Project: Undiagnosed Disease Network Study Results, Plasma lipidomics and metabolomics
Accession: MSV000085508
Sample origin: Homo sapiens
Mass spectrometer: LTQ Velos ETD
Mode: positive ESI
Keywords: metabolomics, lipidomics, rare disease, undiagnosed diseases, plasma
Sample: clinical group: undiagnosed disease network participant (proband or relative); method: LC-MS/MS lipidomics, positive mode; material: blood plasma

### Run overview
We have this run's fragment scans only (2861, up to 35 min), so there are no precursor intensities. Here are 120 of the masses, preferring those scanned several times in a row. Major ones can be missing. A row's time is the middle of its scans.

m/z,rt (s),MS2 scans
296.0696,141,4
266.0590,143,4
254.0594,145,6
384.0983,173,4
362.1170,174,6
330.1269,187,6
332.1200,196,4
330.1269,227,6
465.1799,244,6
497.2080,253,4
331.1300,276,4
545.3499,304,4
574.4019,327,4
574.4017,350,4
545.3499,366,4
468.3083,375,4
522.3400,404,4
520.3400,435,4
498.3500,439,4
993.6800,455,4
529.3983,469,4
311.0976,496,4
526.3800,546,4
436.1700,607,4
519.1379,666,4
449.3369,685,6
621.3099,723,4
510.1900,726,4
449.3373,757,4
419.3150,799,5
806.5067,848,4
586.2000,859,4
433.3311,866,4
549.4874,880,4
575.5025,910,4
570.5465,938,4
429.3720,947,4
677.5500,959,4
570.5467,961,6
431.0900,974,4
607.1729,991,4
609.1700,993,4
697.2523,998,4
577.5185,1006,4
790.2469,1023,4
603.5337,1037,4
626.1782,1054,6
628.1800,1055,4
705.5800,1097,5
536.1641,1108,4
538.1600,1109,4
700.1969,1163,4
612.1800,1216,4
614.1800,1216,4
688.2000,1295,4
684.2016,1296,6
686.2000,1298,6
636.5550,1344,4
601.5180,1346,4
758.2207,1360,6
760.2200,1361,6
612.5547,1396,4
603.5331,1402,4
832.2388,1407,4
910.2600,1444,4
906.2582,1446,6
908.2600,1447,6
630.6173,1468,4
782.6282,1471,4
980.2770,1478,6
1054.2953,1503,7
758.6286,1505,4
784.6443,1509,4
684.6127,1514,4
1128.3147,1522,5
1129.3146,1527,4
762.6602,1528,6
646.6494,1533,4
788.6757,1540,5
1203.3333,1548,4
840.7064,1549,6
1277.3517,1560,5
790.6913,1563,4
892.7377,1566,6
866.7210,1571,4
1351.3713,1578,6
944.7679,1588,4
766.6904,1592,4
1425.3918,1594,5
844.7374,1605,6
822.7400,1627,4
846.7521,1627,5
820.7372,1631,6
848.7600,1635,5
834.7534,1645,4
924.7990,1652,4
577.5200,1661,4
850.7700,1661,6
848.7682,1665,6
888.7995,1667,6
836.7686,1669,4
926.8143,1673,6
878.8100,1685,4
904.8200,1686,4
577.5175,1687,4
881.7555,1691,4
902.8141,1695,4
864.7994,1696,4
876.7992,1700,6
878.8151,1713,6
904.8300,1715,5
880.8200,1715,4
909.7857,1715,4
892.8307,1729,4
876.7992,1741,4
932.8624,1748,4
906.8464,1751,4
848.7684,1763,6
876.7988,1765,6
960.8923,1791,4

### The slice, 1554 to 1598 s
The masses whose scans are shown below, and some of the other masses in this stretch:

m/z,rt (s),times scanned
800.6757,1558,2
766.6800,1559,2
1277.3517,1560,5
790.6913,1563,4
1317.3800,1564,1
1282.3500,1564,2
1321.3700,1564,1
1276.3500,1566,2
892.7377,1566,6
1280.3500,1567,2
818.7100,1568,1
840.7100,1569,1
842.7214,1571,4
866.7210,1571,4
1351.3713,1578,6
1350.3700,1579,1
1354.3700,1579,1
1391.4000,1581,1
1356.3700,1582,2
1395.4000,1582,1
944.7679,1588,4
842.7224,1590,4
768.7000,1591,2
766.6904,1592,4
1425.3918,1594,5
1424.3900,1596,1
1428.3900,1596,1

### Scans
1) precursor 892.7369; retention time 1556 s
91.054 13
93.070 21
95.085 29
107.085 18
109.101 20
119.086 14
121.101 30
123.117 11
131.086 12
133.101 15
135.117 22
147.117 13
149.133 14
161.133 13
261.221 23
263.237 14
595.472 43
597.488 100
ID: Lipid: TG 54:8 (C57H94O6, [M+NH4]+).
Assigned peaks:
- m/z 597.488 C39H65O4+
- m/z 595.472 C39H63O4+
- m/z 263.237 C18H31O+
- m/z 261.221 C18H29O+
- m/z 161.133 C12H17+
- m/z 149.133 C11H17+
- m/z 147.117 C11H15+
- m/z 135.117 C10H15+
- m/z 133.101 C10H13+
- m/z 131.086 C10H11+
- m/z 123.117 C9H15+
- m/z 121.101 C9H13+
- m/z 119.086 C9H11+
- m/z 109.101 C8H13+
- m/z 107.085 C8H11+
- m/z 95.085 C7H11+
- m/z 93.070 C7H9+
- m/z 91.054 C7H7+

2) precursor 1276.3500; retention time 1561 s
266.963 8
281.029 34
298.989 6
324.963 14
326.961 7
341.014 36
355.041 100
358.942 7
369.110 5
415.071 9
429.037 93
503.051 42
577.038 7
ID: Reads as siloxane background ion. A better scan would help confirm this. (p = 0.93)

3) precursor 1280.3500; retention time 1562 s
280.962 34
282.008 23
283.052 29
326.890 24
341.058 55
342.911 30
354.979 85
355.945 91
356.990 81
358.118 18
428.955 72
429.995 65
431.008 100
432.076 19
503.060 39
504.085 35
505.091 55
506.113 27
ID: Reads as siloxane background ion. A better scan would help confirm this. (p = 0.93)

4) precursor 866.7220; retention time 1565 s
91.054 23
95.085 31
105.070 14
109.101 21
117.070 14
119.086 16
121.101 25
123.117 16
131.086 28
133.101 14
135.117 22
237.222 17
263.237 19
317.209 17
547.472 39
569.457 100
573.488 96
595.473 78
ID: Lipid: TG 52:7 (C55H92O6, [M+NH4]+).
Assigned peaks:
- m/z 595.473 C39H63O4+
- m/z 573.488 C37H65O4+
- m/z 569.457 C37H61O4+
- m/z 547.472 C35H63O4+
- m/z 263.237 C18H31O+
- m/z 237.222 C16H29O+
- m/z 135.117 C10H15+
- m/z 133.101 C10H13+
- m/z 131.086 C10H11+
- m/z 123.117 C9H15+
- m/z 121.101 C9H13+
- m/z 119.086 C9H11+
- m/z 117.070 C9H9+
- m/z 109.101 C8H13+
- m/z 105.070 C8H9+
- m/z 95.085 C7H11+
- m/z 91.054 C7H7+

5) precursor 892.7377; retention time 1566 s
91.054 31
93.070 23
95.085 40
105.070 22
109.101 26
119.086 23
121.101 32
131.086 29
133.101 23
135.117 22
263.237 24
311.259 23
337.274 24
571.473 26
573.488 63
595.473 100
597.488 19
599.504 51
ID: Level 3: TG 54:8 | C57H94O6 | [M+NH4]+. Only the total of carbons and double bonds is known.
Assigned peaks:
- m/z 599.504 C39H67O4+
- m/z 597.488 C39H65O4+
- m/z 595.473 C39H63O4+
- m/z 573.488 C37H65O4+
- m/z 571.473 C37H63O4+
- m/z 337.274 C21H37O3+
- m/z 311.259 C19H35O3+
- m/z 263.237 C18H31O+
- m/z 135.117 C10H15+
- m/z 133.101 C10H13+
- m/z 131.086 C10H11+
- m/z 121.101 C9H13+
- m/z 119.086 C9H11+
- m/z 109.101 C8H13+
- m/z 105.070 C8H9+
- m/z 95.085 C7H11+
- m/z 93.070 C7H9+
- m/z 91.054 C7H7+

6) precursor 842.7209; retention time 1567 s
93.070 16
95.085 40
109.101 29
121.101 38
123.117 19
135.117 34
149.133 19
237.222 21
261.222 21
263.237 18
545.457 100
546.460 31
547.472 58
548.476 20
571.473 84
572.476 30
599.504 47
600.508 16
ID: Lipid: TG 50:5 (C53H92O6, [M+NH4]+).
Assigned peaks:
- m/z 599.504 C39H67O4+
- m/z 571.473 C37H63O4+
- m/z 547.472 C35H63O4+
- m/z 545.457 C35H61O4+
- m/z 263.237 C18H31O+
- m/z 261.222 C18H29O+
- m/z 237.222 C16H29O+
- m/z 149.133 C11H17+
- m/z 135.117 C10H15+
- m/z 123.117 C9H15+
- m/z 121.101 C9H13+
- m/z 109.101 C8H13+
- m/z 95.085 C7H11+
- m/z 93.070 C7H9+

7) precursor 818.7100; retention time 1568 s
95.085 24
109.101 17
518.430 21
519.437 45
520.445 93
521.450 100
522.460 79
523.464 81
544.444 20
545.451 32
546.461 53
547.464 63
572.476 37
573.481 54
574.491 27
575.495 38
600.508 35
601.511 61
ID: Ion formula probably C51H94NO6+. What was isolated is the M+2 isotope of that ion.

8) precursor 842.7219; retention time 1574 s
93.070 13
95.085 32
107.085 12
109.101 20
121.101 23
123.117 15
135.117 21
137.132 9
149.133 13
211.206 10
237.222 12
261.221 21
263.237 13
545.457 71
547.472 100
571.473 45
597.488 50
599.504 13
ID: Lipid: TG 50:5 (C53H92O6, [M+NH4]+).
Assigned peaks:
- m/z 599.504 C39H67O4+
- m/z 597.488 C39H65O4+
- m/z 571.473 C37H63O4+
- m/z 547.472 C35H63O4+
- m/z 545.457 C35H61O4+
- m/z 263.237 C18H31O+
- m/z 261.221 C18H29O+
- m/z 237.222 C16H29O+
- m/z 211.206 C14H27O+
- m/z 149.133 C11H17+
- m/z 137.132 C10H17+
- m/z 135.117 C10H15+
- m/z 123.117 C9H15+
- m/z 121.101 C9H13+
- m/z 109.101 C8H13+
- m/z 107.085 C8H11+
- m/z 95.085 C7H11+
- m/z 93.070 C7H9+

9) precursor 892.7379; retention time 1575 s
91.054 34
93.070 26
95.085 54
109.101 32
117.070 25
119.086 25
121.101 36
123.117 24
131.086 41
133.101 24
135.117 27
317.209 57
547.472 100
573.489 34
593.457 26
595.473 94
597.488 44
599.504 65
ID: [M+NH4]+ of TG 54:8, C57H94O6 (rule-based lipid annotation).
Assigned peaks:
- m/z 599.504 C39H67O4+
- m/z 597.488 C39H65O4+
- m/z 595.473 C39H63O4+
- m/z 593.457 C39H61O4+
- m/z 573.489 C37H65O4+
- m/z 547.472 C35H63O4+
- m/z 135.117 C10H15+
- m/z 133.101 C10H13+
- m/z 131.086 C10H11+
- m/z 123.117 C9H15+
- m/z 121.101 C9H13+
- m/z 119.086 C9H11+
- m/z 117.070 C9H9+
- m/z 109.101 C8H13+
- m/z 95.085 C7H11+
- m/z 93.070 C7H9+
- m/z 91.054 C7H7+

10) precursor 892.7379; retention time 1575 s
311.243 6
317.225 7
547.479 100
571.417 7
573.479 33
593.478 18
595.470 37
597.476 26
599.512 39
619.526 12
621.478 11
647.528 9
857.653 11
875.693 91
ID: The ion is C57H98NO6+. (p = 0.99).
Assigned peaks:
- m/z 621.478 C40H63NO4+•
- m/z 619.526 C39H71O5+
- m/z 597.476 C38H63NO4+•
- m/z 595.470 C39H63O4+
- m/z 593.478 C36H65O6+
- m/z 317.225 C24H29+

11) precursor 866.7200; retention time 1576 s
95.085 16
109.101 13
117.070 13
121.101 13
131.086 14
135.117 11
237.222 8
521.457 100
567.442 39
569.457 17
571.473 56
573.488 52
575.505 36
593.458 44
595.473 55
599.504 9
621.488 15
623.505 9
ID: Level 3: TG 52:7 | C55H92O6 | [M+NH4]+.
Assigned peaks:
- m/z 623.505 C41H67O4+
- m/z 621.488 C41H65O4+
- m/z 599.504 C39H67O4+
- m/z 595.473 C39H63O4+
- m/z 593.458 C39H61O4+
- m/z 575.505 C37H67O4+
- m/z 573.488 C37H65O4+
- m/z 571.473 C37H63O4+
- m/z 569.457 C37H61O4+
- m/z 567.442 C37H59O4+
- m/z 521.457 C33H61O4+
- m/z 237.222 C16H29O+
- m/z 135.117 C10H15+
- m/z 131.086 C10H11+
- m/z 121.101 C9H13+
- m/z 117.070 C9H9+
- m/z 109.101 C8H13+
- m/z 95.085 C7H11+

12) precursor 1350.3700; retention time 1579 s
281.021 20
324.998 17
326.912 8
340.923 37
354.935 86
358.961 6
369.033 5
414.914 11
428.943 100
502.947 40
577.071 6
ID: Reads as siloxane background ion. A better scan would help confirm this. (p = 0.93)

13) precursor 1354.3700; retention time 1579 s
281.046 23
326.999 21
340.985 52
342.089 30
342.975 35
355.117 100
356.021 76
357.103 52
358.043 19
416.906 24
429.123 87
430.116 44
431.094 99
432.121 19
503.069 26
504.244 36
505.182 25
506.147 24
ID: Reads as siloxane background ion. A better scan would help confirm this. (p = 0.93)

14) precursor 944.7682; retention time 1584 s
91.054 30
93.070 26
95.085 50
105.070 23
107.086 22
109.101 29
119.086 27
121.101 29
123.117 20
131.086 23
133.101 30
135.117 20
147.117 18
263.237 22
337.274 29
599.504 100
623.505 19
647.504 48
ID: Lipid: TG 58:10 (C61H98O6, [M+NH4]+). Sum composition; the individual chains are not resolved.
Assigned peaks:
- m/z 647.504 C43H67O4+
- m/z 623.505 C41H67O4+
- m/z 599.504 C39H67O4+
- m/z 337.274 C21H37O3+
- m/z 263.237 C18H31O+
- m/z 147.117 C11H15+
- m/z 135.117 C10H15+
- m/z 133.101 C10H13+
- m/z 131.086 C10H11+
- m/z 123.117 C9H15+
- m/z 121.101 C9H13+
- m/z 119.086 C9H11+
- m/z 109.101 C8H13+
- m/z 107.086 C8H11+
- m/z 105.070 C8H9+
- m/z 95.085 C7H11+
- m/z 93.070 C7H9+
- m/z 91.054 C7H7+

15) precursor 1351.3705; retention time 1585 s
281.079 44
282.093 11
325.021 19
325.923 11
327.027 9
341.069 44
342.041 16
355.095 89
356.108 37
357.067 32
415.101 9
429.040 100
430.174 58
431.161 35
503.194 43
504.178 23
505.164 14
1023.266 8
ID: Reads as siloxane background ion. A better scan would help confirm this. (p = 0.93)

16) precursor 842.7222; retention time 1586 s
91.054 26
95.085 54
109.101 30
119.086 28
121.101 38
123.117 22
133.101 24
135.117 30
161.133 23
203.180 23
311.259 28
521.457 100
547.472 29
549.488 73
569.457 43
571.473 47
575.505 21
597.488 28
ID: Lipid: TG 50:5 (C53H92O6, [M+NH4]+).
Assigned peaks:
- m/z 597.488 C39H65O4+
- m/z 575.505 C37H67O4+
- m/z 571.473 C37H63O4+
- m/z 569.457 C37H61O4+
- m/z 549.488 C35H65O4+
- m/z 547.472 C35H63O4+
- m/z 521.457 C33H61O4+
- m/z 311.259 C19H35O3+
- m/z 203.180 C15H23+
- m/z 161.133 C12H17+
- m/z 135.117 C10H15+
- m/z 133.101 C10H13+
- m/z 123.117 C9H15+
- m/z 121.101 C9H13+
- m/z 119.086 C9H11+
- m/z 109.101 C8H13+
- m/z 95.085 C7H11+
- m/z 91.054 C7H7+

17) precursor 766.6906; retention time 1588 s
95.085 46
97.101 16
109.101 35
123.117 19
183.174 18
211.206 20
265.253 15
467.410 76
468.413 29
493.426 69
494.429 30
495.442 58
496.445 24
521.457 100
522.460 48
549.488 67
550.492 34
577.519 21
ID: triacylglycerol; TG 44:1; C47H88O6; [M+NH4]+.
Assigned peaks:
- m/z 577.519 C37H69O4+ (loss of C10H23NO2)
- m/z 549.488 C35H65O4+
- m/z 521.457 C33H61O4+
- m/z 495.442 C31H59O4+
- m/z 493.426 C31H57O4+
- m/z 467.410 C29H55O4+
- m/z 265.253 C18H33O+
- m/z 211.206 C14H27O+
- m/z 183.174 C12H23O+
- m/z 123.117 C9H15+
- m/z 109.101 C8H13+
- m/z 97.101 C7H13+
- m/z 95.085 C7H11+

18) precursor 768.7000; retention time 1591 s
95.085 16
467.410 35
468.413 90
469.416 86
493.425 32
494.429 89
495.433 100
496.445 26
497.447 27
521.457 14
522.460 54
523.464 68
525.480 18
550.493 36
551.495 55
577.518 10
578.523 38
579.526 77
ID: Ion formula probably C47H92NO6+. What was isolated is the M+2 isotope of that ion.

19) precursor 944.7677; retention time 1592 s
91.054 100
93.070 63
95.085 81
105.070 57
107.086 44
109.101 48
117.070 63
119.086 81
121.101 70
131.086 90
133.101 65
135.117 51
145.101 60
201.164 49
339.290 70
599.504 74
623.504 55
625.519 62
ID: Lipid: TG 58:10 (C61H98O6, [M+NH4]+). Sum composition; the individual chains are not resolved.
Assigned peaks:
- m/z 625.519 C41H69O4+
- m/z 623.504 C41H67O4+
- m/z 599.504 C39H67O4+
- m/z 339.290 C21H39O3+
- m/z 201.164 C15H21+
- m/z 145.101 C11H13+
- m/z 135.117 C10H15+
- m/z 133.101 C10H13+
- m/z 131.086 C10H11+
- m/z 121.101 C9H13+
- m/z 119.086 C9H11+
- m/z 117.070 C9H9+
- m/z 109.101 C8H13+
- m/z 107.086 C8H11+
- m/z 105.070 C8H9+
- m/z 95.085 C7H11+
- m/z 93.070 C7H9+
- m/z 91.054 C7H7+

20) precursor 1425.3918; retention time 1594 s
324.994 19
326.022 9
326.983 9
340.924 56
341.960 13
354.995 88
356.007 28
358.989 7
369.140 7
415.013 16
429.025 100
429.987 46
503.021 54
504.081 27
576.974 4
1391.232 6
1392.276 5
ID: Reads as siloxane background ion. A better scan would help confirm this. (p = 0.93)

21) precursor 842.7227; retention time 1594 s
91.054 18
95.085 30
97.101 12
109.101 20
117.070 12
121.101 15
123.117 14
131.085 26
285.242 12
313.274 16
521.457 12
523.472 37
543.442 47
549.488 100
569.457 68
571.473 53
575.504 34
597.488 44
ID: Lipid: TG 50:5 (C53H92O6, [M+NH4]+). Only the total of carbons and double bonds is known.
Assigned peaks:
- m/z 597.488 C39H65O4+
- m/z 575.504 C37H67O4+
- m/z 571.473 C37H63O4+
- m/z 569.457 C37H61O4+
- m/z 549.488 C35H65O4+
- m/z 543.442 C35H59O4+
- m/z 523.472 C33H63O4+
- m/z 521.457 C33H61O4+
- m/z 313.274 C19H37O3+
- m/z 285.242 C17H33O3+
- m/z 131.085 C10H11+
- m/z 123.117 C9H15+
- m/z 121.101 C9H13+
- m/z 117.070 C9H9+
- m/z 109.101 C8H13+
- m/z 97.101 C7H13+
- m/z 95.085 C7H11+
- m/z 91.054 C7H7+

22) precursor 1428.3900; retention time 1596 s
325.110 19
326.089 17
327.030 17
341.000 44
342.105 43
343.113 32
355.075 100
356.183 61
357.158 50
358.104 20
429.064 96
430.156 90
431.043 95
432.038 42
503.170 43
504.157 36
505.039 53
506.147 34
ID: Reads as siloxane background ion. A better scan would help confirm this. (p = 0.93)

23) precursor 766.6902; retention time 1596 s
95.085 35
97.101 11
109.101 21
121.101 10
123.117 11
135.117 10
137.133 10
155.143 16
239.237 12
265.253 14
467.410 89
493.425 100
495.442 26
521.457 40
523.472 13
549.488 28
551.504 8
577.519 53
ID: [M+NH4]+ of TG 44:1, C47H88O6 (rule-based lipid annotation).
Assigned peaks:
- m/z 577.519 C37H69O4+ (loss of C10H23NO2)
- m/z 551.504 C35H67O4+
- m/z 549.488 C35H65O4+
- m/z 523.472 C33H63O4+
- m/z 521.457 C33H61O4+
- m/z 495.442 C31H59O4+
- m/z 493.425 C31H57O4+
- m/z 467.410 C29H55O4+
- m/z 265.253 C18H33O+
- m/z 239.237 C16H31O+
- m/z 155.143 C10H19O+
- m/z 137.133 C10H17+
- m/z 135.117 C10H15+
- m/z 123.117 C9H15+
- m/z 121.101 C9H13+
- m/z 109.101 C8H13+
- m/z 97.101 C7H13+
- m/z 95.085 C7H11+

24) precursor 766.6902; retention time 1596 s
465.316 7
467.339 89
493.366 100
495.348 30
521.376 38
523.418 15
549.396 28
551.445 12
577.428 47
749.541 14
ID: The ion is C47H92NO6+. A better scan would help confirm this. Some main peaks are unassigned, so the spectrum may be mixed.

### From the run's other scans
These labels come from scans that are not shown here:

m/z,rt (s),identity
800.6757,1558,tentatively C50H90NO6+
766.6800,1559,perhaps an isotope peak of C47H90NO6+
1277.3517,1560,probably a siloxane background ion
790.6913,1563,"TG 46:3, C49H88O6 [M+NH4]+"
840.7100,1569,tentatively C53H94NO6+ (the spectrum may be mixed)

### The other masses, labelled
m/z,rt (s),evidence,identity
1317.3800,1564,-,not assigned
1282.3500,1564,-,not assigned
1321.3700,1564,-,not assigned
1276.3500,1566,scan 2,probably a siloxane background ion
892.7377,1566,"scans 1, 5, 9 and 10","TG 54:8, C57H94O6 [M+NH4]+"
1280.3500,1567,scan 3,probably a siloxane background ion
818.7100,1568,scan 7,perhaps an isotope peak of C51H94NO6+
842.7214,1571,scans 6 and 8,"TG 50:5, C53H92O6 [M+NH4]+"
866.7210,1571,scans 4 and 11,"TG 52:7, C55H92O6 [M+NH4]+"
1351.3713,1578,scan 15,probably a siloxane background ion
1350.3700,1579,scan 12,probably a siloxane background ion
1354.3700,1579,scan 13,probably a siloxane background ion
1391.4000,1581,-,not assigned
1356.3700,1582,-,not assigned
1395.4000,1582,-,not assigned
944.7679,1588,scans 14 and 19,"TG 58:10, C61H98O6 [M+NH4]+"
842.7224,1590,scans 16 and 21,"TG 50:5, C53H92O6 [M+NH4]+"
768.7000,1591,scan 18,perhaps an isotope peak of C47H92NO6+
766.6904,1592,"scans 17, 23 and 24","TG 44:1, C47H88O6 [M+NH4]+"
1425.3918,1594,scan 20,probably a siloxane background ion
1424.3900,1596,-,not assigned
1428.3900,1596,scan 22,probably a siloxane background ion